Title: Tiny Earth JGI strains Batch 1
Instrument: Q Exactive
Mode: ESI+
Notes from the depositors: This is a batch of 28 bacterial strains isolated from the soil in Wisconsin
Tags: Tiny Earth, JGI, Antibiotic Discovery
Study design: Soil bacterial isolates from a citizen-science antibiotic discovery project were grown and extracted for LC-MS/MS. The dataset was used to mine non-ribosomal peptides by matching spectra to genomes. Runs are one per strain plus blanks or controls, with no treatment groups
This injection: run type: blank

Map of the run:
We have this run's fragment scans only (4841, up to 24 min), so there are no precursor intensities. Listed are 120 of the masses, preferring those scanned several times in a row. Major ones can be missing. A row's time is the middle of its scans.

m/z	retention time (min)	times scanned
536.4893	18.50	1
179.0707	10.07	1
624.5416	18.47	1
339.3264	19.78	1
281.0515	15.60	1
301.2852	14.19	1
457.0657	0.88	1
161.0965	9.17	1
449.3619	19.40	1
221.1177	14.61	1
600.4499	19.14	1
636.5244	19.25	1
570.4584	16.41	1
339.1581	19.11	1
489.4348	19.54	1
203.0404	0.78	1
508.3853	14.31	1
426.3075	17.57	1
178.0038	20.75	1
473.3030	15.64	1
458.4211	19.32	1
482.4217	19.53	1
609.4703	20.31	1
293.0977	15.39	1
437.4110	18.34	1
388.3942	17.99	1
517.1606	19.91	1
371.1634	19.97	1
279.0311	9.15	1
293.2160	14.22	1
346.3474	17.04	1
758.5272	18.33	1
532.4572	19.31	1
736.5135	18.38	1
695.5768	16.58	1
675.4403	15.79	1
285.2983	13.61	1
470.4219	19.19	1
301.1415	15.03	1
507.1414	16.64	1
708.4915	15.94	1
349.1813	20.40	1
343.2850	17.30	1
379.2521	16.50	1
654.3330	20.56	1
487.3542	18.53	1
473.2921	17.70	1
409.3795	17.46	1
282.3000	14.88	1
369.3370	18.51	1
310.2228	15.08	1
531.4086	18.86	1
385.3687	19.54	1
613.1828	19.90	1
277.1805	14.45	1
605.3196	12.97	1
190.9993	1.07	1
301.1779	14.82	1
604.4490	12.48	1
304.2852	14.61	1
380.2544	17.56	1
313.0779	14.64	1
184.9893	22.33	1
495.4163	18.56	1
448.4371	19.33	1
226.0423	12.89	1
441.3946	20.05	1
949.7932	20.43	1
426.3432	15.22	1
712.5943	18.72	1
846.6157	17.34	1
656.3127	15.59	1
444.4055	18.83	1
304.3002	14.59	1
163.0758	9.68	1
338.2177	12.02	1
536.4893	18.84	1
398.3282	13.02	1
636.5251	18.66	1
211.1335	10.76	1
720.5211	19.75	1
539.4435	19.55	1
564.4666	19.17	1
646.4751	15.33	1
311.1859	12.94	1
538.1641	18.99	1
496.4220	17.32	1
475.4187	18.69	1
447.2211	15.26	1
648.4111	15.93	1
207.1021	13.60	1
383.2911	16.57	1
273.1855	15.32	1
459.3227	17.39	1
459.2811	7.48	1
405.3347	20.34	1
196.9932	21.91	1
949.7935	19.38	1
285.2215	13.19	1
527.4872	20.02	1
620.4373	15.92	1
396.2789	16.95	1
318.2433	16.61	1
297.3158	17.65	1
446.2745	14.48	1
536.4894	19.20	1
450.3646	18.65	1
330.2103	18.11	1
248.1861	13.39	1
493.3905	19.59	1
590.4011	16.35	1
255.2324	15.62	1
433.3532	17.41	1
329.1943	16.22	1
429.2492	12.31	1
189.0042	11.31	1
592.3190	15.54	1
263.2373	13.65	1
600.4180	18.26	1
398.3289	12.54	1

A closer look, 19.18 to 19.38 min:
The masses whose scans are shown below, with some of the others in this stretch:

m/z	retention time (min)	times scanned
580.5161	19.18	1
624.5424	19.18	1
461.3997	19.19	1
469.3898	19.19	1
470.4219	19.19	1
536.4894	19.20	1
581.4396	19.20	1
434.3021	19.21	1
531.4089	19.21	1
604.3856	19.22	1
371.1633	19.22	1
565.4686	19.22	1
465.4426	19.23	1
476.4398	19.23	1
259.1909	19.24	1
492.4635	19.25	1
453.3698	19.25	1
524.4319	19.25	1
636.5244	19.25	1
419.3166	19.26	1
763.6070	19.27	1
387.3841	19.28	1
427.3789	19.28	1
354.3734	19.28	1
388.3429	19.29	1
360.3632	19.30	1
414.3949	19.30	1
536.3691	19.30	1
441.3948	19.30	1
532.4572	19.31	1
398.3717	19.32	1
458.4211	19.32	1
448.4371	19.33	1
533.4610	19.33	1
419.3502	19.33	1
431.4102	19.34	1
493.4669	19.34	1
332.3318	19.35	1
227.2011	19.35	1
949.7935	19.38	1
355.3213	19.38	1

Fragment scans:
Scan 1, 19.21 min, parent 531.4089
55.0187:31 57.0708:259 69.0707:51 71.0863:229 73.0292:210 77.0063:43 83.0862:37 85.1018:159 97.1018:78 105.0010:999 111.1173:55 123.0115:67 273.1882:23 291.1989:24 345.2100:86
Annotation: [M+H]+ of C30H58O5S; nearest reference CCCCCCCCCCCCOC(=O)CCSCCC(=O)OCCCCCCC(O)CCCCC, or a close isomer. The spectrum does not place double bonds or branches. (Carboxylic acids and derivatives).
Peaks: m/z 71.0863 C5H11+ | m/z 73.0292 C3H5O2+ | m/z 77.0063 C2H5OS+ | m/z 83.0862 C6H11+ | m/z 85.1018 C6H13+ | m/z 97.1018 C7H13+ | m/z 105.0010 C3H5O2S+ | m/z 111.1173 C8H15+ | m/z 123.0115 C3H7O3S+ | m/z 345.2100 C18H33O4S+

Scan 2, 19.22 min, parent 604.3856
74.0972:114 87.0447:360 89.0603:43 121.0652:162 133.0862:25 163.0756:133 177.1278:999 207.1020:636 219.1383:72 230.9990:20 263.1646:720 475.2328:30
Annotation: [M+NH4]+ of C34H50O8, probably Cc1cc(CCC(=O)OCCOCCOCCOC(=O)CCc2cc(C)c(O)c(C(C)(C)C)c2)cc(C(C)(C)C)c1O. (p = 0.72). Class: Benzene and substituted derivatives.
Ranked candidates for C34H50O8 [M+NH4]+: Cc1cc(CCC(=O)OCCOCCOCCOC(=O)CCc2cc(C)c(O)c(C(C)(C)C)c2)cc(C(C)(C)C)c1O: 0.72 | not listed: 0.28
Peaks: m/z 87.0447 C4H7O2+ | m/z 121.0652 C8H9O+ | m/z 163.0756 C10H11O2+ | m/z 177.1278 C12H17O+ from *Cc1cc(C)c(O)c(C(C)(C)C)c1 | m/z 207.1020 C12H15O3+ | m/z 219.1383 C14H19O2+ from *C(=O)CCc1cc(C)c(O)c(C(C)(C)C)c1 | m/z 263.1646 C16H23O3+ from *CCOC(=O)CCc1cc(C)c(O)c(C(C)(C)C)c1

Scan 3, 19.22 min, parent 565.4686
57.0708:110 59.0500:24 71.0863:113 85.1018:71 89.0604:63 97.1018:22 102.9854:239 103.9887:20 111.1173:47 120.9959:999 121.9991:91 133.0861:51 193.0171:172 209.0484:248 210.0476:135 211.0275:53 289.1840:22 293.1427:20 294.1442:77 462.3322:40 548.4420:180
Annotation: Precursor loses NH3 to 548.4420. Low-mass fragments fit 89.0604 C4H9O2+, 85.1018 C6H13+, 71.0863 C5H11+.

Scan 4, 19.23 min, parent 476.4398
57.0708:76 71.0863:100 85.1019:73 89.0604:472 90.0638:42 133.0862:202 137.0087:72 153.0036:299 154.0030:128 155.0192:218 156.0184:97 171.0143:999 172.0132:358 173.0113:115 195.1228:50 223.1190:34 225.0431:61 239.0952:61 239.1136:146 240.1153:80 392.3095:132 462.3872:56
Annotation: Low-mass fragments fit 133.0862 C6H13O3+, 89.0604 C4H9O2+, 85.1019 C6H13+, 71.0863 C5H11+, 57.0708 C4H9+. Commonly read as 133.0862 (polyethylene glycol unit), 89.0604 (polyethylene glycol unit), though other structures fit.

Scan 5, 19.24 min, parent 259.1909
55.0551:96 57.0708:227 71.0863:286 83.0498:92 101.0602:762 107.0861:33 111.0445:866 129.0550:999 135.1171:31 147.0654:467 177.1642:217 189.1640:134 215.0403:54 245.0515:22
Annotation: Likely Mono(2-ethylhexyl) adipate, CCCCC(CC)COC(=O)CCCCC(=O)O or a close isomer (C14H26O4, [M+H]+). (p = 0.82). Class: Fatty Acyls.
Ranked candidates for C14H26O4 [M+H]+: Mono(2-ethylhexyl) adipate, CCCCC(CC)COC(=O)CCCCC(=O)O: 0.23 | Diisobutyl adipate, CC(C)COC(=O)CCCCC(=O)OCC(C)C: 0.04 | not listed: 0.73
Peaks: m/z 55.0551 C4H7+ | m/z 57.0708 C4H9+ | m/z 71.0863 C5H11+ | m/z 83.0498 C5H7O+ | m/z 101.0602 C5H9O2+ | m/z 111.0445 C6H7O2+ | m/z 129.0550 C6H9O3+ | m/z 147.0654 C6H11O4+ | m/z 177.1642 C13H21+

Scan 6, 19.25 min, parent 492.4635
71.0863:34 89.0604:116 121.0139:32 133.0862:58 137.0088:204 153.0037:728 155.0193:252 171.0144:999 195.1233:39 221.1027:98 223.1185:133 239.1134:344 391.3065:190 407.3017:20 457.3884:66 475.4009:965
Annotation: Low-mass fragments fit 133.0862 C6H13O3+, 89.0604 C4H9O2+.

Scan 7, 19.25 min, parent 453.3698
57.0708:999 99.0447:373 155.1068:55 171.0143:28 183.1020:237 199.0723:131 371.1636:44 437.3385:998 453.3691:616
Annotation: C26H49N2O4+ fits the precursor's mass; [M+H]+ of C26H48N2O4. Structure not assigned.
Peaks: m/z 57.0708 C4H9+ | m/z 99.0447 C5H7O2+ | m/z 155.1068 C9H15O2+ | m/z 183.1020 C10H15O3+ | m/z 199.0723 C8H11N2O4+ | m/z 437.3385 C25H45N2O4+ | m/z 453.3691 C26H49N2O4+ precursor

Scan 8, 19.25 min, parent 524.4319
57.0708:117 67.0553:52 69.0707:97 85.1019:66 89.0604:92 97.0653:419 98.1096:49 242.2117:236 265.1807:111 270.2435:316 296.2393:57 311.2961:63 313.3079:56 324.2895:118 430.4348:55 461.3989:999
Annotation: Ion formula probably C31H58NO5+. (p = 0.70).
Ranked candidates for C31H57NO5 [M+H]+: CCCCCCCCCCCCCC(CC1OC(=O)C1CCCCCC)OC(=O)C(CC(C)C)NC=O: 0.11 | CCCCCCCCCCCC(CC1OC(=O)C1CCCCCCCC)OC(=O)C(CC(C)C)NC=O: 0.04 | not listed: 0.85
Peaks: m/z 57.0708 C4H9+ | m/z 67.0553 C5H7+ | m/z 69.0707 C5H9+ | m/z 85.1019 C6H13+ | m/z 97.0653 C6H9O+ | m/z 242.2117 C14H28NO2+ | m/z 265.1807 C16H25O3+ | m/z 270.2435 C16H32NO2+ | m/z 311.2961 C20H39O2+

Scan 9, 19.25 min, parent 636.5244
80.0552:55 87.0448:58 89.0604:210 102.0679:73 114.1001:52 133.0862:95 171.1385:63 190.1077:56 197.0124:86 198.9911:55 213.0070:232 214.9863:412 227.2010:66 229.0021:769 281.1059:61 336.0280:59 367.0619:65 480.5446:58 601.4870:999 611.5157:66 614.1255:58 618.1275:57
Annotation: Precursor loses H2O + NH3 to 601.4870. Low-mass fragments fit 171.1385 C10H19O2+, 133.0862 C6H13O3+, 89.0604 C4H9O2+, 87.0448 C4H7O2+. Commonly read as 89.0604 (polyethylene glycol unit), though other structures fit.

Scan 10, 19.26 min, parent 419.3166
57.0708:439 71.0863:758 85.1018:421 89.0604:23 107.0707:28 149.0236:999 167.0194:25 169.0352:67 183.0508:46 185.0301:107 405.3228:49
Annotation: Ranked ion formulas (unconfirmed): C26H43O4+ 0.89. The first would be C26H42O4 as [M+H]+. If C26H43O4+: peaks explained: 149.0236 C8H5O3+, 85.1018 C6H13+, 71.0863 C5H11+, 57.0708 C4H9+. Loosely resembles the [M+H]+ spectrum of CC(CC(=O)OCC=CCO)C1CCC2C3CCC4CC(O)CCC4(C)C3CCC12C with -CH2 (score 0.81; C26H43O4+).

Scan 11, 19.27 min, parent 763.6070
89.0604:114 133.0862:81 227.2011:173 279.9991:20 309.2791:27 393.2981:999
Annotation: [2M+Na]+ of C22H42O4, probably Di(2-ethylhexyl) adipate, CCCCC(CC)COC(=O)CCCCC(=O)OCC(CC)CCCC. (p = 0.85). Class: Fatty Acyls. This ion alone may not settle the call.
Peaks: m/z 227.2011 C14H27O2+ | m/z 393.2981 C22H42NaO4+

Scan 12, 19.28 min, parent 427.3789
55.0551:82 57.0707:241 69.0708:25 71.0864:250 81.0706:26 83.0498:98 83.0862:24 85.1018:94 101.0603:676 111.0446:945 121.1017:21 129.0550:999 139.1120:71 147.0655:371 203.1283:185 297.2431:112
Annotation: Ion C26H51O4+, likely [M+H]+ of C26H50O4; structure open. (p = 0.95). Class: Fatty Acyls.
Ranked candidates for C26H50O4 [M+H]+: bis(8-methylnonyl) hexanedioate, CC(C)CCCCCCCOC(=O)CCCCC(=O)OCCCCCCCC(C)C: 0.07 | didecyl hexanedioate, CCCCCCCCCCOC(=O)CCCCC(=O)OCCCCCCCCCC: 0.03 | not listed: 0.90
Peaks: m/z 55.0551 C4H7+ | m/z 57.0707 C4H9+ | m/z 71.0864 C5H11+ | m/z 83.0498 C5H7O+ | m/z 85.1018 C6H13+ | m/z 101.0603 C5H9O2+ | m/z 111.0446 C6H7O2+ | m/z 129.0550 C6H9O3+ | m/z 139.1120 C9H15O+ | m/z 147.0655 C6H11O4+ | m/z 203.1283 C10H19O4+ | m/z 297.2431 C18H33O3+

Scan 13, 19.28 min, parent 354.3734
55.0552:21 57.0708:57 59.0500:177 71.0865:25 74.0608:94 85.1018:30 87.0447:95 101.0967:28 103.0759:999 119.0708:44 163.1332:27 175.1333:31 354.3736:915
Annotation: Low-mass fragments fit 103.0759 C5H11O2+, 87.0447 C4H7O2+, 74.0608 C3H8NO+, 59.0500 C3H7O+.

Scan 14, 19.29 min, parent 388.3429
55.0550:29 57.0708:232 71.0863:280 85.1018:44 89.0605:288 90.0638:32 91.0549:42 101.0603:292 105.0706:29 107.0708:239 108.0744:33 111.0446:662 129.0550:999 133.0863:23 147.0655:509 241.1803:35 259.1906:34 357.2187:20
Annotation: Di(2-ethylhexyl) adipate, CCCCC(CC)COC(=O)CCCCC(=O)OCC(CC)CCCC; C22H42O4, [M+NH4]+. No standard was run. (p = 0.91). Class: Fatty Acyls.
Ranked candidates for C22H42O4 [M+NH4]+: Di(2-ethylhexyl) adipate, CCCCC(CC)COC(=O)CCCCC(=O)OCC(CC)CCCC: 0.91 | not listed: 0.09
Peaks: m/z 57.0708 C4H9+ from *CCCC | m/z 71.0863 C5H11+ | m/z 85.1018 C6H13+ | m/z 91.0549 C7H7+ | m/z 101.0603 C5H9O2+ | m/z 107.0708 C4H11O3+ | m/z 111.0446 C6H7O2+ | m/z 129.0550 C6H9O3+ | m/z 147.0655 C6H11O4+

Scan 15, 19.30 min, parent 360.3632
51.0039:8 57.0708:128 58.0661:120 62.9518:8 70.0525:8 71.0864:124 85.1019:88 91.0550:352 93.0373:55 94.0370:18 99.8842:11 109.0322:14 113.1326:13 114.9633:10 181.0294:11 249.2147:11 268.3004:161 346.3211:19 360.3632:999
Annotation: Cetalkonium, CCCCCCCCCCCCCCCC[N+](C)(C)Cc1ccccc1 or a close isomer (C25H46N, [M]+). (p = 0.90). Class: Benzene and substituted derivatives.
Peaks: m/z 57.0708 C4H9+ | m/z 58.0661 C3H8N+ | m/z 71.0864 C5H11+ | m/z 85.1019 C6H13+ | m/z 91.0550 C7H7+ | m/z 268.3004 C18H38N+ | m/z 360.3632 C25H46N+ precursor

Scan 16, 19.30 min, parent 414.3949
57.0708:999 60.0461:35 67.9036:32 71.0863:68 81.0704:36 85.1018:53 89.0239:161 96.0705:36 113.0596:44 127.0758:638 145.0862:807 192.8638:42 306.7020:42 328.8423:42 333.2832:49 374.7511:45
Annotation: Ion formula probably C25H52NO3+. (p = 0.79).
Peaks: m/z 57.0708 C4H9+ | m/z 71.0863 C5H11+ | m/z 85.1018 C6H13+ | m/z 89.0239 C3H5O3+ | m/z 113.0596 C6H9O2+ | m/z 127.0758 C7H11O2+ | m/z 145.0862 C7H13O3+

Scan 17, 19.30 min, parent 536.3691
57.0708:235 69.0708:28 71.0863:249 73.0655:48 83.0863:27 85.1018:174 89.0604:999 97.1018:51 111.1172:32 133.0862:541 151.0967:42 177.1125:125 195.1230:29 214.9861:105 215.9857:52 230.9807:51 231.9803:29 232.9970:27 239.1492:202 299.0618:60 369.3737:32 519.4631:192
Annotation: Low-mass fragments fit 133.0862 C6H13O3+, 97.1018 C7H13+, 89.0604 C4H9O2+, 85.1018 C6H13+, 71.0863 C5H11+, 57.0708 C4H9+. Commonly read as 133.0862 (polyethylene glycol unit), 89.0604 (polyethylene glycol unit), though other structures fit.

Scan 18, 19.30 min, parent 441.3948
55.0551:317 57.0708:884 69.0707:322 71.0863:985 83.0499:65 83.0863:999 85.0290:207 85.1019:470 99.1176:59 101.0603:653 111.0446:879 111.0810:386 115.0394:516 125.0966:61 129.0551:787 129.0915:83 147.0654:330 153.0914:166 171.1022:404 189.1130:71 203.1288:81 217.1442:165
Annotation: Ion C27H53O4+, likely [M+H]+ of C27H52O4; structure open. (p = 0.94). Class: Fatty Acyls.
Peaks: m/z 55.0551 C4H7+ | m/z 57.0708 C4H9+ | m/z 69.0707 C5H9+ | m/z 71.0863 C5H11+ | m/z 83.0499 C5H7O+ | m/z 83.0863 C6H11+ | m/z 85.0290 C4H5O2+ | m/z 85.1019 C6H13+ | m/z 99.1176 C7H15+ | m/z 101.0603 C5H9O2+ | m/z 111.0446 C6H7O2+ | m/z 111.0810 C7H11O+ | m/z 115.0394 C5H7O3+ | m/z 125.0966 C8H13O+ | m/z 129.0551 C6H9O3+ | m/z 129.0915 C7H13O2+ | m/z 147.0654 C6H11O4+ | m/z 153.0914 C9H13O2+ | m/z 171.1022 C9H15O3+ | m/z 189.1130 C9H17O4+ | m/z 203.1288 C10H19O4+ | m/z 217.1442 C11H21O4+

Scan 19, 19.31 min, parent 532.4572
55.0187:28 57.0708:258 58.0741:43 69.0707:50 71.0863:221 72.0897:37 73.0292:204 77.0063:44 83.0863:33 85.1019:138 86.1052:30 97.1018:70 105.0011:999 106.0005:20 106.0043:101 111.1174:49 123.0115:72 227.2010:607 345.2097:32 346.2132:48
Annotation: Low-mass fragments fit 97.1018 C7H13+, 85.1019 C6H13+, 73.0292 C3H5O2+, 71.0863 C5H11+, 57.0708 C4H9+.

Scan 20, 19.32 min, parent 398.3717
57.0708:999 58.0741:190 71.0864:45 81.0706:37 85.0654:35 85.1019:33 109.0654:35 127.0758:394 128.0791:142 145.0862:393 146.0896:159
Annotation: Low-mass fragments fit 145.0862 C7H13O3+, 127.0758 C7H11O2+, 57.0708 C4H9+.

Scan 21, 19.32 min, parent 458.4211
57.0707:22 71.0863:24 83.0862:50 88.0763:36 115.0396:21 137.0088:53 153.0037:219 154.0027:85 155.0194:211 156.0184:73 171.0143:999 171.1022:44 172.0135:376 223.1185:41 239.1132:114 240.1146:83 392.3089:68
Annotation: Ion formula C27H56NO4+; adduct and structure open. This ion alone may not settle the call. Some main peaks are unassigned, so the spectrum may be mixed.

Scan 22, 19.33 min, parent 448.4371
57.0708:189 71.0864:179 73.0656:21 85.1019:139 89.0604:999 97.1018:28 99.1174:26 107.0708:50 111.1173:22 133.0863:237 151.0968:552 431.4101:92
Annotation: Ion C26H58NO4+, likely [M+NH4]+ of C26H54O4; structure open. (p = 0.89). Class: Organooxygen compounds.
Ranked candidates for C26H54O4 [M+NH4]+: 2-[2-(2-icosoxyethoxy)ethoxy]ethanol, CCCCCCCCCCCCCCCCCCCCOCCOCCOCCO: 0.49 | 1-[2-[2-(2-decoxyethoxy)ethoxy]ethoxy]decane, CCCCCCCCCCOCCOCCOCCOCCCCCCCCCC: 0.07 | CC(C)CCCC(C)CCOCCOCCOCCOCCC(C)CCCC(C)C: 0.05 | CC(C)CCCC(C)CCCC(C)CCCC(C)CCOCCOCCOCCO: 0.05 | not listed: 0.34
Peaks: m/z 57.0708 C4H9+ | m/z 71.0864 C5H11+ | m/z 85.1019 C6H13+ | m/z 107.0708 C4H11O3+ | m/z 151.0968 C6H15O4+ | m/z 431.4101 C26H55O4+

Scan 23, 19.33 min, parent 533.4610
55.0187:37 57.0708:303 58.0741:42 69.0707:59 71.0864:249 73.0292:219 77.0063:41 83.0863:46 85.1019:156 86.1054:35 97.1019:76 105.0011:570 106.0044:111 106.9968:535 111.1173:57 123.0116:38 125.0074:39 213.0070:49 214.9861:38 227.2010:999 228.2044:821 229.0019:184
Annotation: Low-mass fragments fit 111.1173 C8H15+, 97.1019 C7H13+, 85.1019 C6H13+, 73.0292 C3H5O2+, 71.0864 C5H11+, 69.0707 C5H9+, 57.0708 C4H9+.

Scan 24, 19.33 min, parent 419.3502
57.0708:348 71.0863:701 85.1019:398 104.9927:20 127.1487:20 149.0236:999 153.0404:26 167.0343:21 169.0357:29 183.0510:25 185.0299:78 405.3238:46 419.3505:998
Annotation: Ion formula probably C25H48NaO3+. This ion alone may not settle the call. (p = 0.77).
Peaks: m/z 57.0708 C4H9+ | m/z 71.0863 C5H11+ | m/z 85.1019 C6H13+ | m/z 419.3505 C25H48NaO3+ precursor

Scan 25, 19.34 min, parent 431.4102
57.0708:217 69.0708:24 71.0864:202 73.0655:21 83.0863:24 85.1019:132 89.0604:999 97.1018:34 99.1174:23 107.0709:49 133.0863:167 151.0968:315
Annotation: Elutes with scan 22, and together they fit one molecule, C26H54O4, as [M+NH4]+ there and [M+H]+ here. [M+H]+ of C26H54O4; a weak lead is 2-[2-(2-icosoxyethoxy)ethoxy]ethanol, CCCCCCCCCCCCCCCCCCCCOCCOCCOCCO or something close to it. (p = 0.66). Class: Organooxygen compounds.
Peaks: m/z 57.0708 C4H9+ | m/z 71.0864 C5H11+ | m/z 85.1019 C6H13+ | m/z 107.0709 C4H11O3+ | m/z 151.0968 C6H15O4+

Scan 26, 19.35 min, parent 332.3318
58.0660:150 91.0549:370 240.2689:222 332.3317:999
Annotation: Benzyl-dimethyl-tetradecylammonium, CCCCCCCCCCCCCC[N+](C)(C)Cc1ccccc1 or a close isomer (C23H42N, [M]+). (p = 0.97). Class: Benzene and substituted derivatives.
Peaks: m/z 58.0660 C3H8N+ | m/z 91.0549 C7H7+ | m/z 240.2689 C16H34N+ | m/z 332.3317 C23H42N+ precursor

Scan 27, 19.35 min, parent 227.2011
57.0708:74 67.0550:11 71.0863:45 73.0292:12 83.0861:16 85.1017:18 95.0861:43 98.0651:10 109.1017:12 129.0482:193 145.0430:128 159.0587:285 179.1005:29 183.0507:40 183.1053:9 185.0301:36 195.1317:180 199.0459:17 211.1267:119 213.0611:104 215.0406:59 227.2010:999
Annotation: Ion formula probably C14H27O2+. This spectrum alone may not be enough to confirm it.

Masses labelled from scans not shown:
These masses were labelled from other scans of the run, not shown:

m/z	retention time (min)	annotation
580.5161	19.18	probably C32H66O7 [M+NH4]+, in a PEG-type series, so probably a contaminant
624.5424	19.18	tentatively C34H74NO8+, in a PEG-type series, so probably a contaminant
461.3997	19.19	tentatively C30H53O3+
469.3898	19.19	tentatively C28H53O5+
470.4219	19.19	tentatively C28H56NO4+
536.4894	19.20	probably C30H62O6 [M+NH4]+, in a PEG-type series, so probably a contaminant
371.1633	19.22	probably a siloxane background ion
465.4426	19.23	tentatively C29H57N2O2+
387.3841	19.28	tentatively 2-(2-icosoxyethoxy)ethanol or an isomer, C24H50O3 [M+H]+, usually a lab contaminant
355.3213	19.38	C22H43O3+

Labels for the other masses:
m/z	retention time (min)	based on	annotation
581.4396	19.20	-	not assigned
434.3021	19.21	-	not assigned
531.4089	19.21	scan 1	tentatively CCCCCCCCCCCCOC(=O)CCSCCC(=O)OCCCCCCC(O)CCCCC or an isomer, C30H58O5S [M+H]+, usually a lab contaminant
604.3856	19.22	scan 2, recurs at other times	likely Cc1cc(CCC(=O)OCCOCCOCCOC(=O)CCc2cc(C)c(O)c(C(C)(C)C)c2)cc(C(C)(C)C)c1O, C34H50O8 [M+NH4]+, usually a lab contaminant (perhaps background, or a peak's tail)
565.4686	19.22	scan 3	not assigned
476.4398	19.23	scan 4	not assigned
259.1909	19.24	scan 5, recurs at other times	likely Mono(2-ethylhexyl) adipate or an isomer, C14H26O4 [M+H]+, usually a lab contaminant (perhaps background, or a peak's tail)
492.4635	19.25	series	probably a PEG-type polymer or detergent, in a series 44.026 Da apart in neutral mass
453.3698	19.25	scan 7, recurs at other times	probably C26H48N2O4 [M+H]+ (perhaps background, or a peak's tail)
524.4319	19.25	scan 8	tentatively C31H58NO5+
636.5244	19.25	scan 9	not assigned
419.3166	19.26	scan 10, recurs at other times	not assigned (perhaps background, or a peak's tail)
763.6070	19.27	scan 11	likely Di(2-ethylhexyl) adipate, C22H42O4 [2M+Na]+, usually a lab contaminant
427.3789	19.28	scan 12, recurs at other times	probably C26H50O4 [M+H]+ (perhaps background, or a peak's tail)
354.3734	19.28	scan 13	not assigned
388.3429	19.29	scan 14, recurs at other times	Di(2-ethylhexyl) adipate, C22H42O4 [M+NH4]+, usually a lab contaminant (perhaps background, or a peak's tail)
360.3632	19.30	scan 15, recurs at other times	Cetalkonium or an isomer, C25H46N [M]+, usually a lab contaminant (perhaps background, or a peak's tail)
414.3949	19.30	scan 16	tentatively C25H52NO3+
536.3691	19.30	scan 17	not assigned
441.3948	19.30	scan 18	probably C27H52O4 [M+H]+
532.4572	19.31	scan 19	not assigned
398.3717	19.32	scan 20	not assigned
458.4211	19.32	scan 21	probably C27H56NO4+ (the spectrum may be mixed)
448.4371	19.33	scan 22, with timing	probably [M+NH4]+ of the molecule that gives 431.4102 (tentatively 2-[2-(2-icosoxyethoxy)ethoxy]ethanol or an isomer), usually a lab contaminant
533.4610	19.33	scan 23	not assigned
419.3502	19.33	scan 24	tentatively C25H48NaO3+
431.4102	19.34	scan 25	tentatively 2-[2-(2-icosoxyethoxy)ethoxy]ethanol or an isomer, C26H54O4 [M+H]+, usually a lab contaminant
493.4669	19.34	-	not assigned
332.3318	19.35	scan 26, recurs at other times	Benzyl-dimethyl-tetradecylammonium or an isomer, C23H42N [M]+, usually a lab contaminant (perhaps background, or a peak's tail)
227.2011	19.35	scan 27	tentatively C14H27O2+
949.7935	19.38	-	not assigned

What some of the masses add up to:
- At 19.34 min, 2 masses probably come from one molecule, tentatively 2-[2-(2-icosoxyethoxy)ethoxy]ethanol or an isomer (C26H54O4), usually a lab contaminant: 431.4102 [M+H]+ and 448.4371 [M+NH4]+.